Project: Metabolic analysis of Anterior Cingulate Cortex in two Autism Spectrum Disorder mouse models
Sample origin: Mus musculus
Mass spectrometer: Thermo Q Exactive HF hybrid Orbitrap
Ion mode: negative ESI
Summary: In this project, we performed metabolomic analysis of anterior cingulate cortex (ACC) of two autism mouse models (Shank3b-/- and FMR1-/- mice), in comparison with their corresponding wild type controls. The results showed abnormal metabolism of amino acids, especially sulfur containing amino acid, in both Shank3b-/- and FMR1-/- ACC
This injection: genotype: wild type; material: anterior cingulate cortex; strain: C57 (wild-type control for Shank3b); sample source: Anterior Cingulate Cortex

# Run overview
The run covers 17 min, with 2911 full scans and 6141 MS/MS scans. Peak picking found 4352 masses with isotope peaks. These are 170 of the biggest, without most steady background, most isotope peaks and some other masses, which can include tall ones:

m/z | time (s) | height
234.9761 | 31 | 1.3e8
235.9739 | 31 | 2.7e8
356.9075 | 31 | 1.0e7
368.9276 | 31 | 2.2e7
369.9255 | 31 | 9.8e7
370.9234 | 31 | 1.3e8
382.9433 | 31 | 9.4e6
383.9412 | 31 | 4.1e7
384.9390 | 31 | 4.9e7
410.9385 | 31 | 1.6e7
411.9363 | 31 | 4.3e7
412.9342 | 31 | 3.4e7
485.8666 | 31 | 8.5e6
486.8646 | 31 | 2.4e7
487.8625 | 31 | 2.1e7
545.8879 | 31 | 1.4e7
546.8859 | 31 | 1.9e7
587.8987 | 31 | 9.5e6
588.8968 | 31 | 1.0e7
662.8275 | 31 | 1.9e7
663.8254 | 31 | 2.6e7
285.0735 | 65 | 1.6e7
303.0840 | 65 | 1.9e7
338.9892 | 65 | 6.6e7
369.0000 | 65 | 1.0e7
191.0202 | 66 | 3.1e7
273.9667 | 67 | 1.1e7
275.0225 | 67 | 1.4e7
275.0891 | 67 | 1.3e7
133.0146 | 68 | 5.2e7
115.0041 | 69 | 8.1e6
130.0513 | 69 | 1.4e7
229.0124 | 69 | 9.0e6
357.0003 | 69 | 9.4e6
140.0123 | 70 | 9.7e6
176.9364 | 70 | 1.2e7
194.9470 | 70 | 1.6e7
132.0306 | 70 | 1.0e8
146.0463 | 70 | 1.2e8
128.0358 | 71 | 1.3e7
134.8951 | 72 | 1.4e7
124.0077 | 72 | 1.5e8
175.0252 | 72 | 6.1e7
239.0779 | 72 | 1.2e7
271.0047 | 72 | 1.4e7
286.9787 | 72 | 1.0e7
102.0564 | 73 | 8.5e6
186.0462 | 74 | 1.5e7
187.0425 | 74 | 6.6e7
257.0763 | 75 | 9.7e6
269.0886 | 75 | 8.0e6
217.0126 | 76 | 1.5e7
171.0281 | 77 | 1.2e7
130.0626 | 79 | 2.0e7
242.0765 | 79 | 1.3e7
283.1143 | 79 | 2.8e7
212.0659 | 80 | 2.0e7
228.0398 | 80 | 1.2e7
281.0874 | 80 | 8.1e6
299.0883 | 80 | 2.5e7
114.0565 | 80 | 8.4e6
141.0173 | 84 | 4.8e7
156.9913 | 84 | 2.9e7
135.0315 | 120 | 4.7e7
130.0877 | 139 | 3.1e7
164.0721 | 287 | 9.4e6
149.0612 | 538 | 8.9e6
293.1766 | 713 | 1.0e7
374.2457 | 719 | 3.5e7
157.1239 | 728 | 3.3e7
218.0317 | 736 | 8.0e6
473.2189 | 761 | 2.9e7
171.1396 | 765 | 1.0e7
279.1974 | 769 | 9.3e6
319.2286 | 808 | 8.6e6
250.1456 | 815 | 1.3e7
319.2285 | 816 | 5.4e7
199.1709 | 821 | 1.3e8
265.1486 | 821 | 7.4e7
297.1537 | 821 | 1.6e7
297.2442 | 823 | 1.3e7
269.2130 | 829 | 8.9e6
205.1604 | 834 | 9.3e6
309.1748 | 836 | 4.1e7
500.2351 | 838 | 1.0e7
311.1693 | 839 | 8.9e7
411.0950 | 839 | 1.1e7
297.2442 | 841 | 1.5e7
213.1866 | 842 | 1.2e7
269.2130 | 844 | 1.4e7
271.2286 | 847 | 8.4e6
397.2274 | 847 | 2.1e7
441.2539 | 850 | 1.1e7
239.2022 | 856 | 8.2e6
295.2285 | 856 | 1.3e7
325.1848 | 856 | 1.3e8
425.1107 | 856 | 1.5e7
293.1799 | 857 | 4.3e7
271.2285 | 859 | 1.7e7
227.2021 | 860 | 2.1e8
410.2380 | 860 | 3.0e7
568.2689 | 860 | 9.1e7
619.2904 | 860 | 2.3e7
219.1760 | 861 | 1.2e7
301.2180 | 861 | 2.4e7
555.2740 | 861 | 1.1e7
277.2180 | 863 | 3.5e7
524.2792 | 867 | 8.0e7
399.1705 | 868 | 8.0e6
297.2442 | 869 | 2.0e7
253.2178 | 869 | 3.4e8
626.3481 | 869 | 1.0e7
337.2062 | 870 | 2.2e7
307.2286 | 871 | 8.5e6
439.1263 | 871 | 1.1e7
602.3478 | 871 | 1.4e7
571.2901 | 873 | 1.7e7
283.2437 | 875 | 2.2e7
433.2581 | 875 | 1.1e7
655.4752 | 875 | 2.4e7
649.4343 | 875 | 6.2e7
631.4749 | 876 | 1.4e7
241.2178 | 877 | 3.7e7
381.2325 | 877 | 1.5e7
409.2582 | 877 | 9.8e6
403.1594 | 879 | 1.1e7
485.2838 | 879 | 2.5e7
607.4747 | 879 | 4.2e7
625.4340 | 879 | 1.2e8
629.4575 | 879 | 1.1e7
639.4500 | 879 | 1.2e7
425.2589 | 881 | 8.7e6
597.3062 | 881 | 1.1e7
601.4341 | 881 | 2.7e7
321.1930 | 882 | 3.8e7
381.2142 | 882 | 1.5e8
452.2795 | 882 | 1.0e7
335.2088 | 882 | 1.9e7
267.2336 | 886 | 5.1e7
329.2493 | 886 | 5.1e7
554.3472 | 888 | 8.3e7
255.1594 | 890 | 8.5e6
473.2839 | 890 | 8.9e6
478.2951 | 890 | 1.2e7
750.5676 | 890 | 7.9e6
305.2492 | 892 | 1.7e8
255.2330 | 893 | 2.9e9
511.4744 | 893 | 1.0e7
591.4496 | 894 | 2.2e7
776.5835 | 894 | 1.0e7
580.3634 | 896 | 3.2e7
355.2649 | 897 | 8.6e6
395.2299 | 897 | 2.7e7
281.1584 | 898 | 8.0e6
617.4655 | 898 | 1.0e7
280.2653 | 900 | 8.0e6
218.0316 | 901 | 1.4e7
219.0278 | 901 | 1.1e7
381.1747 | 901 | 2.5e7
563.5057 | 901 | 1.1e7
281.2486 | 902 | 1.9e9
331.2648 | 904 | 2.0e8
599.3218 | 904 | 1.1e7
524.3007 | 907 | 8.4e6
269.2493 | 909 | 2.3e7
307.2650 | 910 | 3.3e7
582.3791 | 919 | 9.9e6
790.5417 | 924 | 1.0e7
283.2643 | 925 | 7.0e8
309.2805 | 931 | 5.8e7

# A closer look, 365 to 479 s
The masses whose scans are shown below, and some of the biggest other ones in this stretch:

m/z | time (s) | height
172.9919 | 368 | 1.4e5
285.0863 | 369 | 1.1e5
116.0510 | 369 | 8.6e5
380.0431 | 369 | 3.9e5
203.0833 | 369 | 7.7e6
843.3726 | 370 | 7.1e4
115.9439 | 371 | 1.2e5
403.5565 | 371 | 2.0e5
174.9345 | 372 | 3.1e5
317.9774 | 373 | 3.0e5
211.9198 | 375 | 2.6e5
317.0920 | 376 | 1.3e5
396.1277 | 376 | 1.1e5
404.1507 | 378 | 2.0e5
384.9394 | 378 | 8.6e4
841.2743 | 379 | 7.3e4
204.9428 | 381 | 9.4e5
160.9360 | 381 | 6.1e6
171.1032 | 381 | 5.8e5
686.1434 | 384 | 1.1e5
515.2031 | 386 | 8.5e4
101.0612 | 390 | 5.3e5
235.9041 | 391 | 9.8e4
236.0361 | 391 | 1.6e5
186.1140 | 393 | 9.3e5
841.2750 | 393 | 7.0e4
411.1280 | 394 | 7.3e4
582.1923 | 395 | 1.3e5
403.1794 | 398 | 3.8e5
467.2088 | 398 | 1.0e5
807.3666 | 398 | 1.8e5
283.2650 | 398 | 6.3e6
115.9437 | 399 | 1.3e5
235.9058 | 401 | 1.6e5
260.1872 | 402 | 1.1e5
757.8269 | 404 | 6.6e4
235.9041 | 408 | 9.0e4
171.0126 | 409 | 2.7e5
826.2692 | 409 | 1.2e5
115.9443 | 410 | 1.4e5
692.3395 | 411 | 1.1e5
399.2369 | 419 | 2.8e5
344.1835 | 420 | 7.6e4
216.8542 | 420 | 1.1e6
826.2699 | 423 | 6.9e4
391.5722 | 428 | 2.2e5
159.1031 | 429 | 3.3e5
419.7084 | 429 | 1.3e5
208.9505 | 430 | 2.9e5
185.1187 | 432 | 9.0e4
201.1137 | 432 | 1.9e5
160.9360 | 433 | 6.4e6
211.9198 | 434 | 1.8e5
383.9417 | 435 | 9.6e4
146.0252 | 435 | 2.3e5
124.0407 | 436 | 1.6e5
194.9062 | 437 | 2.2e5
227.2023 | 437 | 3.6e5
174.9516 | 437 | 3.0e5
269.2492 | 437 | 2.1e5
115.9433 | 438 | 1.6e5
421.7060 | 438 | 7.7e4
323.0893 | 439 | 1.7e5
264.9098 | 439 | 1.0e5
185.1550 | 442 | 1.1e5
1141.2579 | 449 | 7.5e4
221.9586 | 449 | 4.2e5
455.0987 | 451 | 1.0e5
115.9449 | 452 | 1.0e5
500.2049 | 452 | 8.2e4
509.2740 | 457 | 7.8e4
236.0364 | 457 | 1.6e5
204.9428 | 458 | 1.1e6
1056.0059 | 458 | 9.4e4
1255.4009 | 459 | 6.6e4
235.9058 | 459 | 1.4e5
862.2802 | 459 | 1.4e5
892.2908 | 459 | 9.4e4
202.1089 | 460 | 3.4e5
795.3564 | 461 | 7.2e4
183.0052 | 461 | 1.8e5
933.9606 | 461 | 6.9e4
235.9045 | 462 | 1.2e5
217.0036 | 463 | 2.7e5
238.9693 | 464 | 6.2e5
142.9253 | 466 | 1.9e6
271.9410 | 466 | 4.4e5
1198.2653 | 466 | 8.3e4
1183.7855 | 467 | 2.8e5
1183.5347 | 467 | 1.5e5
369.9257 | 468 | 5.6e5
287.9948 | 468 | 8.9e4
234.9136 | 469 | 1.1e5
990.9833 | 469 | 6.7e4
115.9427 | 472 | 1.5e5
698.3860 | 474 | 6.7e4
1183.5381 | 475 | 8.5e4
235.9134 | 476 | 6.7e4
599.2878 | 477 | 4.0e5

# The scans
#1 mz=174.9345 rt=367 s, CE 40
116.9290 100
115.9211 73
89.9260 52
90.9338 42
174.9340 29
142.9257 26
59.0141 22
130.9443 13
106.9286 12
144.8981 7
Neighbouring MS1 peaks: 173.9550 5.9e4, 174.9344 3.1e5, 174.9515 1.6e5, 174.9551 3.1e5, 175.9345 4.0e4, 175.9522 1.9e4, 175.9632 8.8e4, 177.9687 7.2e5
Likely inorganic or metal-containing ion. The spectrum may be mixed.

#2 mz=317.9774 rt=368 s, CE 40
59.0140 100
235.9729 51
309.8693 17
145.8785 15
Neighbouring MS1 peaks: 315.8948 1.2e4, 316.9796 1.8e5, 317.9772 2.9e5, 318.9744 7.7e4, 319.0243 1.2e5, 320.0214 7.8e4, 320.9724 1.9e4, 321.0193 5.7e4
Likely inorganic or metal-containing ion.

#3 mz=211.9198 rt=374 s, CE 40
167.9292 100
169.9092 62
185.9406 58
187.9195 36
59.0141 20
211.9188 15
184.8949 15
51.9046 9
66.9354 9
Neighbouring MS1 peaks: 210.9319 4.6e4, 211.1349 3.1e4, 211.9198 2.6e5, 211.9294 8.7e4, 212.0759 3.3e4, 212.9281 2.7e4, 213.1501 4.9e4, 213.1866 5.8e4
Likely inorganic or metal-containing ion.

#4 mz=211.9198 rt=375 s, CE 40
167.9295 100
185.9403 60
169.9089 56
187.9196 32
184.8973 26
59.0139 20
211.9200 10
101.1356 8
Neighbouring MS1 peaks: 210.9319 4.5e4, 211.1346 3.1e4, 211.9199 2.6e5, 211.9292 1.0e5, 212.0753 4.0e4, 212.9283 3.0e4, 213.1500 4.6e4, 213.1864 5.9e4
Likely inorganic or metal-containing ion.

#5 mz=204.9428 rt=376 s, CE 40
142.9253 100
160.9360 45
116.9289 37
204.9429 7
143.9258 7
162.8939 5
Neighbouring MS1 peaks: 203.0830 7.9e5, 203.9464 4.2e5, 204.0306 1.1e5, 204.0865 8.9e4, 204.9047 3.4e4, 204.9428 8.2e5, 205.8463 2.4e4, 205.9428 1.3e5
Likely inorganic or metal-containing ion.

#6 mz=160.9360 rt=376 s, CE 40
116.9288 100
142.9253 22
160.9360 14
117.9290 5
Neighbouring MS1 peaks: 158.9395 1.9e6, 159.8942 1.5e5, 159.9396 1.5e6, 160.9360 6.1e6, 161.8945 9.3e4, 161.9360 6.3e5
Likely inorganic or metal-containing ion.

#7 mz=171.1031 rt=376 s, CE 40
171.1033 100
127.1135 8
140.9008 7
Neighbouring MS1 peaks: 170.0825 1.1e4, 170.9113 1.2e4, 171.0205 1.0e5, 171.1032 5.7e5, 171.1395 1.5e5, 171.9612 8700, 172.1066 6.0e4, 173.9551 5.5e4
Best ion formula, uncertain: C9H15O3-.
Fragment ions: m/z 127.1135 C8H15O- | m/z 171.1033 precursor

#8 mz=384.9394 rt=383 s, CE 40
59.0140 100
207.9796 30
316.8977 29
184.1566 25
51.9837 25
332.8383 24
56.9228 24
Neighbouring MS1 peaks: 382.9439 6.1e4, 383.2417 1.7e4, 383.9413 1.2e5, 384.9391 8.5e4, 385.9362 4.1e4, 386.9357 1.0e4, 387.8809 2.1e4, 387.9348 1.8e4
Likely inorganic or metal-containing ion.

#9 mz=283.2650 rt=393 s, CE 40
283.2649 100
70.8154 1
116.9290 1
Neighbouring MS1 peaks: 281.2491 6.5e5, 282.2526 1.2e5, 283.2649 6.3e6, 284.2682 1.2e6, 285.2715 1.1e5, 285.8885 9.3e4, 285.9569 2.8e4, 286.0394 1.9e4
Best ion formula, uncertain: C18H35O2-. This scan alone may not settle the call.

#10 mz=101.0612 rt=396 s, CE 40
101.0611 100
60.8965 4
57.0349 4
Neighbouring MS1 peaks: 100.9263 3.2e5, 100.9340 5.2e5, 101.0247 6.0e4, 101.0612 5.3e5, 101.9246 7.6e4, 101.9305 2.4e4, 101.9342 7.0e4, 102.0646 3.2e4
Likely formula C5H10O2 ([M-H]-, ion C5H9O2-). The spectrum may be mixed.

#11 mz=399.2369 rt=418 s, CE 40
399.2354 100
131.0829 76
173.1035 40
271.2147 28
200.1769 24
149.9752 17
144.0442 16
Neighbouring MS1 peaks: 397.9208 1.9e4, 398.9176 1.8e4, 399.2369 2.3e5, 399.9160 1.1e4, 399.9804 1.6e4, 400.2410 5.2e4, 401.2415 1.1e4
Likely formula C17H32N6O5 ([M-H]-, ion C17H31N6O5-).
Fragment ions: m/z 131.0829 C5H11N2O2- | m/z 144.0442 C7H4N4-• | m/z 200.1769 C10H22N3O- | m/z 271.2147 C13H27N4O2- | m/z 399.2354 precursor

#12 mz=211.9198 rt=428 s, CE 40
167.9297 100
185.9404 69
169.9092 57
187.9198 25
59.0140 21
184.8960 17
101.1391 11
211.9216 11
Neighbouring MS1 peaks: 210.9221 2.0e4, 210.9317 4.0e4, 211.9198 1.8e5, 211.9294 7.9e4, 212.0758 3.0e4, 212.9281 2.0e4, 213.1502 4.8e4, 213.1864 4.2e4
Likely inorganic or metal-containing ion.

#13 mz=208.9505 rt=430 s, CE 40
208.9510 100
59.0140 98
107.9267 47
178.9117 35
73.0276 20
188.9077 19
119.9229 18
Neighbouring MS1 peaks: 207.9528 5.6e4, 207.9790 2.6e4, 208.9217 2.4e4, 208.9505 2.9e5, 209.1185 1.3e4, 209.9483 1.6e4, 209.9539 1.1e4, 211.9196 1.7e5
Likely inorganic or metal-containing ion. This scan alone may not settle the call.

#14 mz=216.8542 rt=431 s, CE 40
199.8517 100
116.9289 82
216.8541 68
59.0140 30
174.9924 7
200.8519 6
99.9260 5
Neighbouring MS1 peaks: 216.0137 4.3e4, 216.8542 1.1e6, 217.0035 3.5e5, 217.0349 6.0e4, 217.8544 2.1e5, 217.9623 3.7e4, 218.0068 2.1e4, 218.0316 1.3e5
Likely inorganic or metal-containing ion.

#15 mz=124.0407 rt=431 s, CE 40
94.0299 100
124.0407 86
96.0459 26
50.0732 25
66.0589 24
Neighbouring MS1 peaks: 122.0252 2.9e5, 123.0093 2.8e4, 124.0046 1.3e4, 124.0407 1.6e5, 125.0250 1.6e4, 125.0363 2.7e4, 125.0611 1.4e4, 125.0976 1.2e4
Likely formula C6H7NO2 ([M-H]-, ion C6H6NO2-).
Fragment ions: m/z 94.0299 C5H4NO- | m/z 96.0459 C5H6NO- | m/z 124.0407 precursor
Chance of each structure for C6H7NO2 [M-H]-: 6-(hydroxymethyl)pyridin-3-ol, OCc1ccc(O)cn1, p=0.37 | O=C1NC2C=CC1C2O (in silico), p=0.03 | none of these, p=0.60

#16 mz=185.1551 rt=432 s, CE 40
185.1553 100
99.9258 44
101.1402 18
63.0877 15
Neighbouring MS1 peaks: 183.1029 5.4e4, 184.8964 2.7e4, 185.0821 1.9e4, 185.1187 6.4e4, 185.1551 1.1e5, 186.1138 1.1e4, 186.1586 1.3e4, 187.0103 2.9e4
Composition C11H21O2-; not identified further. The spectrum may be mixed.

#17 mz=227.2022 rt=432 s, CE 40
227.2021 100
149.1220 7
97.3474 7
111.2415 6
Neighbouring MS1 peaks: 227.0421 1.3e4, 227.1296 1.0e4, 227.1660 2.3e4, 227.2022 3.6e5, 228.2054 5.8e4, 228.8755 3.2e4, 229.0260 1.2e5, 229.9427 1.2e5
Composition C14H27O2-; not identified further. This scan alone may not settle the call.

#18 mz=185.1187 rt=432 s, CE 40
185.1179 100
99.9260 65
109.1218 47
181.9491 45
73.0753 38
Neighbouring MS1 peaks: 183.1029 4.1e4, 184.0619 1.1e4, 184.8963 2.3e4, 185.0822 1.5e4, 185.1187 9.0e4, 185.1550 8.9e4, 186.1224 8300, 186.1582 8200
Composition C10H17O3-; not identified further. The spectrum may be mixed.

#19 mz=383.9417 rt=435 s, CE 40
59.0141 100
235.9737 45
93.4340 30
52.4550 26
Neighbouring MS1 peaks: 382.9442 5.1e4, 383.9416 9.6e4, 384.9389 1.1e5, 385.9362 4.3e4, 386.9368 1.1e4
Likely inorganic or metal-containing ion. This scan alone may not settle the call.

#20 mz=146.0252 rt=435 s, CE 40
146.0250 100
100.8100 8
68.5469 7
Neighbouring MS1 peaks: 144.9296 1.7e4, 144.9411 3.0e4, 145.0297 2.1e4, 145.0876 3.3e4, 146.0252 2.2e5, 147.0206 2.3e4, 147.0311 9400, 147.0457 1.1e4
Best ion formula, uncertain: C8H4NO2-. This scan alone may not settle the call.

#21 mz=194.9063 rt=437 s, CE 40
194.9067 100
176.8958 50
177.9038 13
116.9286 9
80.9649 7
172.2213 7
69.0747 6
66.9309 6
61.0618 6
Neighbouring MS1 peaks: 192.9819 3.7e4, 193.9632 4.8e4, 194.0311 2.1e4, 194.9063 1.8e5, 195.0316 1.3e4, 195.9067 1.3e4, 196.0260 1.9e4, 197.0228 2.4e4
Likely inorganic or metal-containing ion.

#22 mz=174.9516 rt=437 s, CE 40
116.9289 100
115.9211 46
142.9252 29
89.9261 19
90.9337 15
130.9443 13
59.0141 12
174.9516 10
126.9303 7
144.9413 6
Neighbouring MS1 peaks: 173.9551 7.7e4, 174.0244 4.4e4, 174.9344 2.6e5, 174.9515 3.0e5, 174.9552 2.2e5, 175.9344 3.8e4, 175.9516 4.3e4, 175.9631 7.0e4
Likely inorganic or metal-containing ion. The spectrum may be mixed.

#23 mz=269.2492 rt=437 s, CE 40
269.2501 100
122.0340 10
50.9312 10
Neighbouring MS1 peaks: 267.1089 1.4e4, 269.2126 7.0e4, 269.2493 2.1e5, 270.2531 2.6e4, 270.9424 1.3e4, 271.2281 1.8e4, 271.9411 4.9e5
Best ion formula, uncertain: C17H33O2-. This scan alone may not settle the call.

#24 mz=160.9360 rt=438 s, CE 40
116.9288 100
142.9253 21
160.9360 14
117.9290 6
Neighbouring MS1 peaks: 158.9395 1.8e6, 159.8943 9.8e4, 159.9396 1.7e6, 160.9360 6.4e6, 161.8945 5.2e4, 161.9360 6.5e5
Likely inorganic or metal-containing ion.

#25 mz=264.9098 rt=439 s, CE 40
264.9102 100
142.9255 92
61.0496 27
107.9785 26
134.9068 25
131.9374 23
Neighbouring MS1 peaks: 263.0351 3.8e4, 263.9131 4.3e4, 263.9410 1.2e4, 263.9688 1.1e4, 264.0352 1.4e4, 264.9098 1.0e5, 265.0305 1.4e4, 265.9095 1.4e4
Likely inorganic or metal-containing ion.

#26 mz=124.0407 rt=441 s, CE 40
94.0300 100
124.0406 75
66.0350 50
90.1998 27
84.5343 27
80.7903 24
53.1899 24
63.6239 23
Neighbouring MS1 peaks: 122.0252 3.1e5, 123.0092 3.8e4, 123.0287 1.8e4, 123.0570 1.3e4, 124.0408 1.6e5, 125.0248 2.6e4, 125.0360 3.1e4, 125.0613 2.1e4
Likely formula C6H7NO2 ([M-H]-, ion C6H6NO2-). Likely class: Organooxygen compounds.
Fragment ions: m/z 66.0350 C4H4N- | m/z 94.0300 C5H4NO- | m/z 124.0406 precursor
Chance of each structure for C6H7NO2 [M-H]-: 5-(hydroxymethyl)-1H-pyrrole-2-carbaldehyde, O=Cc1ccc(CO)[nH]1, p=0.33 | 4-(hydroxymethyl)-1H-pyrrole-2-carbaldehyde, O=Cc1cc(CO)c[nH]1, p=0.11 | 3-(hydroxymethyl)-1H-pyrrole-2-carbaldehyde, O=Cc1[nH]ccc1CO, p=0.03 | none of these, p=0.53

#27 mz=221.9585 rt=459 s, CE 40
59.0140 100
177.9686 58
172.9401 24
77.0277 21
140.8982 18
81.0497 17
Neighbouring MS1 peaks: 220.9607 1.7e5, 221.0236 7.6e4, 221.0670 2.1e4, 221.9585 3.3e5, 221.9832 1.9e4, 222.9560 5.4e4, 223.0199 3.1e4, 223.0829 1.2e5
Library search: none. No confident formula. Neutral losses: CO2 to 177.9686.

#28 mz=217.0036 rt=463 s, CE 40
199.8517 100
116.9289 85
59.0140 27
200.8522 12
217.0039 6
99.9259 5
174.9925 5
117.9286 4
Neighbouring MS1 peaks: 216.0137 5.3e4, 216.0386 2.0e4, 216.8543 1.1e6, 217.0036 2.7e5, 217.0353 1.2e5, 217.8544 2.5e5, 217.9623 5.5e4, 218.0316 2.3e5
Likely inorganic or metal-containing ion. The spectrum may be mixed.

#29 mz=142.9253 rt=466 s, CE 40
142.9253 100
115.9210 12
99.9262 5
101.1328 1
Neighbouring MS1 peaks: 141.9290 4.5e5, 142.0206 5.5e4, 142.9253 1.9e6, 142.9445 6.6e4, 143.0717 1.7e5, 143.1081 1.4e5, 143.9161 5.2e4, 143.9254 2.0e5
Likely formula C3HBrN2 ([M-H]-, ion C3BrN2-).

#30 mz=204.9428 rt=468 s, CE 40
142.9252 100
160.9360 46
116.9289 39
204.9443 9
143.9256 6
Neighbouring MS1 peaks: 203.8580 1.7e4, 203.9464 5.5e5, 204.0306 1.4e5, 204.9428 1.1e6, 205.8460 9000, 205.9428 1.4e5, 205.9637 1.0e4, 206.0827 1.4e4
Likely inorganic or metal-containing ion.

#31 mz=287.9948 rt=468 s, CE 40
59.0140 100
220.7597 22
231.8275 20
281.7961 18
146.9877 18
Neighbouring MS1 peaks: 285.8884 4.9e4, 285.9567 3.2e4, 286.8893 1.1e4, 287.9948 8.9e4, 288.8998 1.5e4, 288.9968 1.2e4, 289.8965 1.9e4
Likely inorganic or metal-containing ion.

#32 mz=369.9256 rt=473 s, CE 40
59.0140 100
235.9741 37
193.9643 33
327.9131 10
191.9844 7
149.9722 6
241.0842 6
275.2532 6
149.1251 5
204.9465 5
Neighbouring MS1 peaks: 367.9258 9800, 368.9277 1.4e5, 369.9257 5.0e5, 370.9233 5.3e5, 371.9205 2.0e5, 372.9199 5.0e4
Likely inorganic or metal-containing ion.

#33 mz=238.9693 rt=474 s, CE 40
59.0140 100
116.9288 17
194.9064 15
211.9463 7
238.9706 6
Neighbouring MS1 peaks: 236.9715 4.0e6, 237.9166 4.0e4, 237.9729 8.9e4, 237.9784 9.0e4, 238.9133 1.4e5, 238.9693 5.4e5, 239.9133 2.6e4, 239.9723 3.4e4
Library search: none. Candidate ion formulas, none certain: C6H7O6S2- 0.46.

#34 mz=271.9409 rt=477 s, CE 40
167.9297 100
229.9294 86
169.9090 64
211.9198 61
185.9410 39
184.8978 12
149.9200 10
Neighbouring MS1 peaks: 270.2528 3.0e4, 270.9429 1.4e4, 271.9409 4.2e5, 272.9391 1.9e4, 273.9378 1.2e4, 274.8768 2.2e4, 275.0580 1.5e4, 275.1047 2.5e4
Likely inorganic or metal-containing ion.

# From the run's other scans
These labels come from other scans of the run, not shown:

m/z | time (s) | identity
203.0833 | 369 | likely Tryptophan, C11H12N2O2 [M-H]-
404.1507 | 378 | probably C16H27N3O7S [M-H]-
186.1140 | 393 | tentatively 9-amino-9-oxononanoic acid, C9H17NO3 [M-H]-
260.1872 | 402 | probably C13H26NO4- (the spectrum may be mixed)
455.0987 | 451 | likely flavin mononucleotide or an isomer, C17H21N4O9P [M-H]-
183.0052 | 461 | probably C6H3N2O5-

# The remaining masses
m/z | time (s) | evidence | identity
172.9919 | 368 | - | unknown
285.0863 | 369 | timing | probably [M-H+CH3COONa]- of the molecule that gives 203.0833 (likely Tryptophan)
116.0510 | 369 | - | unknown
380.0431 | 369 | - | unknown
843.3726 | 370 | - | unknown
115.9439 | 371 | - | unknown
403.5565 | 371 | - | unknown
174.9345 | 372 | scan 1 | probably an inorganic or metal-containing ion
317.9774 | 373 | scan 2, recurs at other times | probably an inorganic or metal-containing ion (perhaps background, or a peak's tail)
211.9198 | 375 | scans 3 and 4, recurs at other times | probably an inorganic or metal-containing ion (perhaps background, or a peak's tail)
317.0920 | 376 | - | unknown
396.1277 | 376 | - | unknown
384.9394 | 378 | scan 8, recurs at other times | probably an inorganic or metal-containing ion (perhaps background, or a peak's tail)
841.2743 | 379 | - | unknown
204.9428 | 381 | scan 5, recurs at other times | probably an inorganic or metal-containing ion (perhaps background, or a peak's tail)
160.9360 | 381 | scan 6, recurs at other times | probably an inorganic or metal-containing ion (perhaps background, or a peak's tail)
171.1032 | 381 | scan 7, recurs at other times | tentatively C9H15O3- (perhaps background, or a peak's tail)
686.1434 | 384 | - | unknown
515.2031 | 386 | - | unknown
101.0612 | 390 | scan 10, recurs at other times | probably C5H10O2 [M-H]- (the spectrum may be mixed) (perhaps background, or a peak's tail)
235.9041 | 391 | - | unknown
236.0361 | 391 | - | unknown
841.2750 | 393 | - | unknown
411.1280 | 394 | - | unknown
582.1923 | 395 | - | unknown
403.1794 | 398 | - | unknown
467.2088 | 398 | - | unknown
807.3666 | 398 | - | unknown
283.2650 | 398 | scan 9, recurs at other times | tentatively C18H35O2- (perhaps background, or a peak's tail)
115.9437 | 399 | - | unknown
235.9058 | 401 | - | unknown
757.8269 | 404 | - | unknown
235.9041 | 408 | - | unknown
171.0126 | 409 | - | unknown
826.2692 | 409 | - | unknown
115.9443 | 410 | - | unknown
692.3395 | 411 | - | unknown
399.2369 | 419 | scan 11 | probably C17H32N6O5 [M-H]-
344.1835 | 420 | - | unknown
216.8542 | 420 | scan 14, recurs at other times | probably an inorganic or metal-containing ion (perhaps background, or a peak's tail)
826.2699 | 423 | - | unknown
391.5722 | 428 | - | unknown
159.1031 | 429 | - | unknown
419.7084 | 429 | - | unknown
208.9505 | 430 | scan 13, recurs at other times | probably an inorganic or metal-containing ion (perhaps background, or a peak's tail)
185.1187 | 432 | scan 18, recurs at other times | probably C10H17O3- (the spectrum may be mixed) (perhaps background, or a peak's tail)
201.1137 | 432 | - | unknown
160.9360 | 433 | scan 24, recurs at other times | probably an inorganic or metal-containing ion (perhaps background, or a peak's tail)
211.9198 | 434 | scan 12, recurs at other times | probably an inorganic or metal-containing ion (perhaps background, or a peak's tail)
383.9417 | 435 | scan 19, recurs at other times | probably an inorganic or metal-containing ion (perhaps background, or a peak's tail)
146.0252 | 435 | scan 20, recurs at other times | tentatively C8H4NO2- (perhaps background, or a peak's tail)
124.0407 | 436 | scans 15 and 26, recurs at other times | probably C6H7NO2 [M-H]- (perhaps background, or a peak's tail)
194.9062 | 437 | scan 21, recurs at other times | probably an inorganic or metal-containing ion (perhaps background, or a peak's tail)
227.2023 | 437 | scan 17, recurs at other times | probably C14H27O2- (perhaps background, or a peak's tail)
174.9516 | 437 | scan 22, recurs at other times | probably an inorganic or metal-containing ion (perhaps background, or a peak's tail)
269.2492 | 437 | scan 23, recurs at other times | tentatively C17H33O2- (perhaps background, or a peak's tail)
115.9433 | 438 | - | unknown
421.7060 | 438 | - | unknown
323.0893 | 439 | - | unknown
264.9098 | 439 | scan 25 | probably an inorganic or metal-containing ion
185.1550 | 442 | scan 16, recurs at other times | probably C11H21O2- (the spectrum may be mixed) (perhaps background, or a peak's tail)
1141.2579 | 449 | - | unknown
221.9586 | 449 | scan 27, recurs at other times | unknown (perhaps background, or a peak's tail)
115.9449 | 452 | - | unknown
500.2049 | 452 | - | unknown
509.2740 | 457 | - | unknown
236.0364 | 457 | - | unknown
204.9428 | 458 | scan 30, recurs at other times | probably an inorganic or metal-containing ion (perhaps background, or a peak's tail)
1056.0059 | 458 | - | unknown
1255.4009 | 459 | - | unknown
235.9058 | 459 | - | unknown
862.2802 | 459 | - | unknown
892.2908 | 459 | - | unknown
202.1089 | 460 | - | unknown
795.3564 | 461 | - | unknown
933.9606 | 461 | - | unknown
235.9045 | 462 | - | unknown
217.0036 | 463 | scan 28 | probably an inorganic or metal-containing ion
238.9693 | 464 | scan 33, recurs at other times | unknown (perhaps background, or a peak's tail)
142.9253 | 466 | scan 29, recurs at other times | probably C3HBrN2 [M-H]- (perhaps background, or a peak's tail)
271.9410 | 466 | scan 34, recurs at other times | probably an inorganic or metal-containing ion (perhaps background, or a peak's tail)
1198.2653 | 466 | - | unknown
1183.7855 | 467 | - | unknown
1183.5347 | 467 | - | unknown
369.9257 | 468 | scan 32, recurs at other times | probably an inorganic or metal-containing ion (perhaps background, or a peak's tail)
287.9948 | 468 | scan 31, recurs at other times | probably an inorganic or metal-containing ion (perhaps background, or a peak's tail)
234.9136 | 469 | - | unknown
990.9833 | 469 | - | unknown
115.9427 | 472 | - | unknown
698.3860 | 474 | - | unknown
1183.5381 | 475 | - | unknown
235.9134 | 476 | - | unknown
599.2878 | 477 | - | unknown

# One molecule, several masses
- At 369 s, 2 masses probably come from one molecule, likely Tryptophan (C11H12N2O2): 203.0833 [M-H]- and 285.0863 [M-H+CH3COONa]-.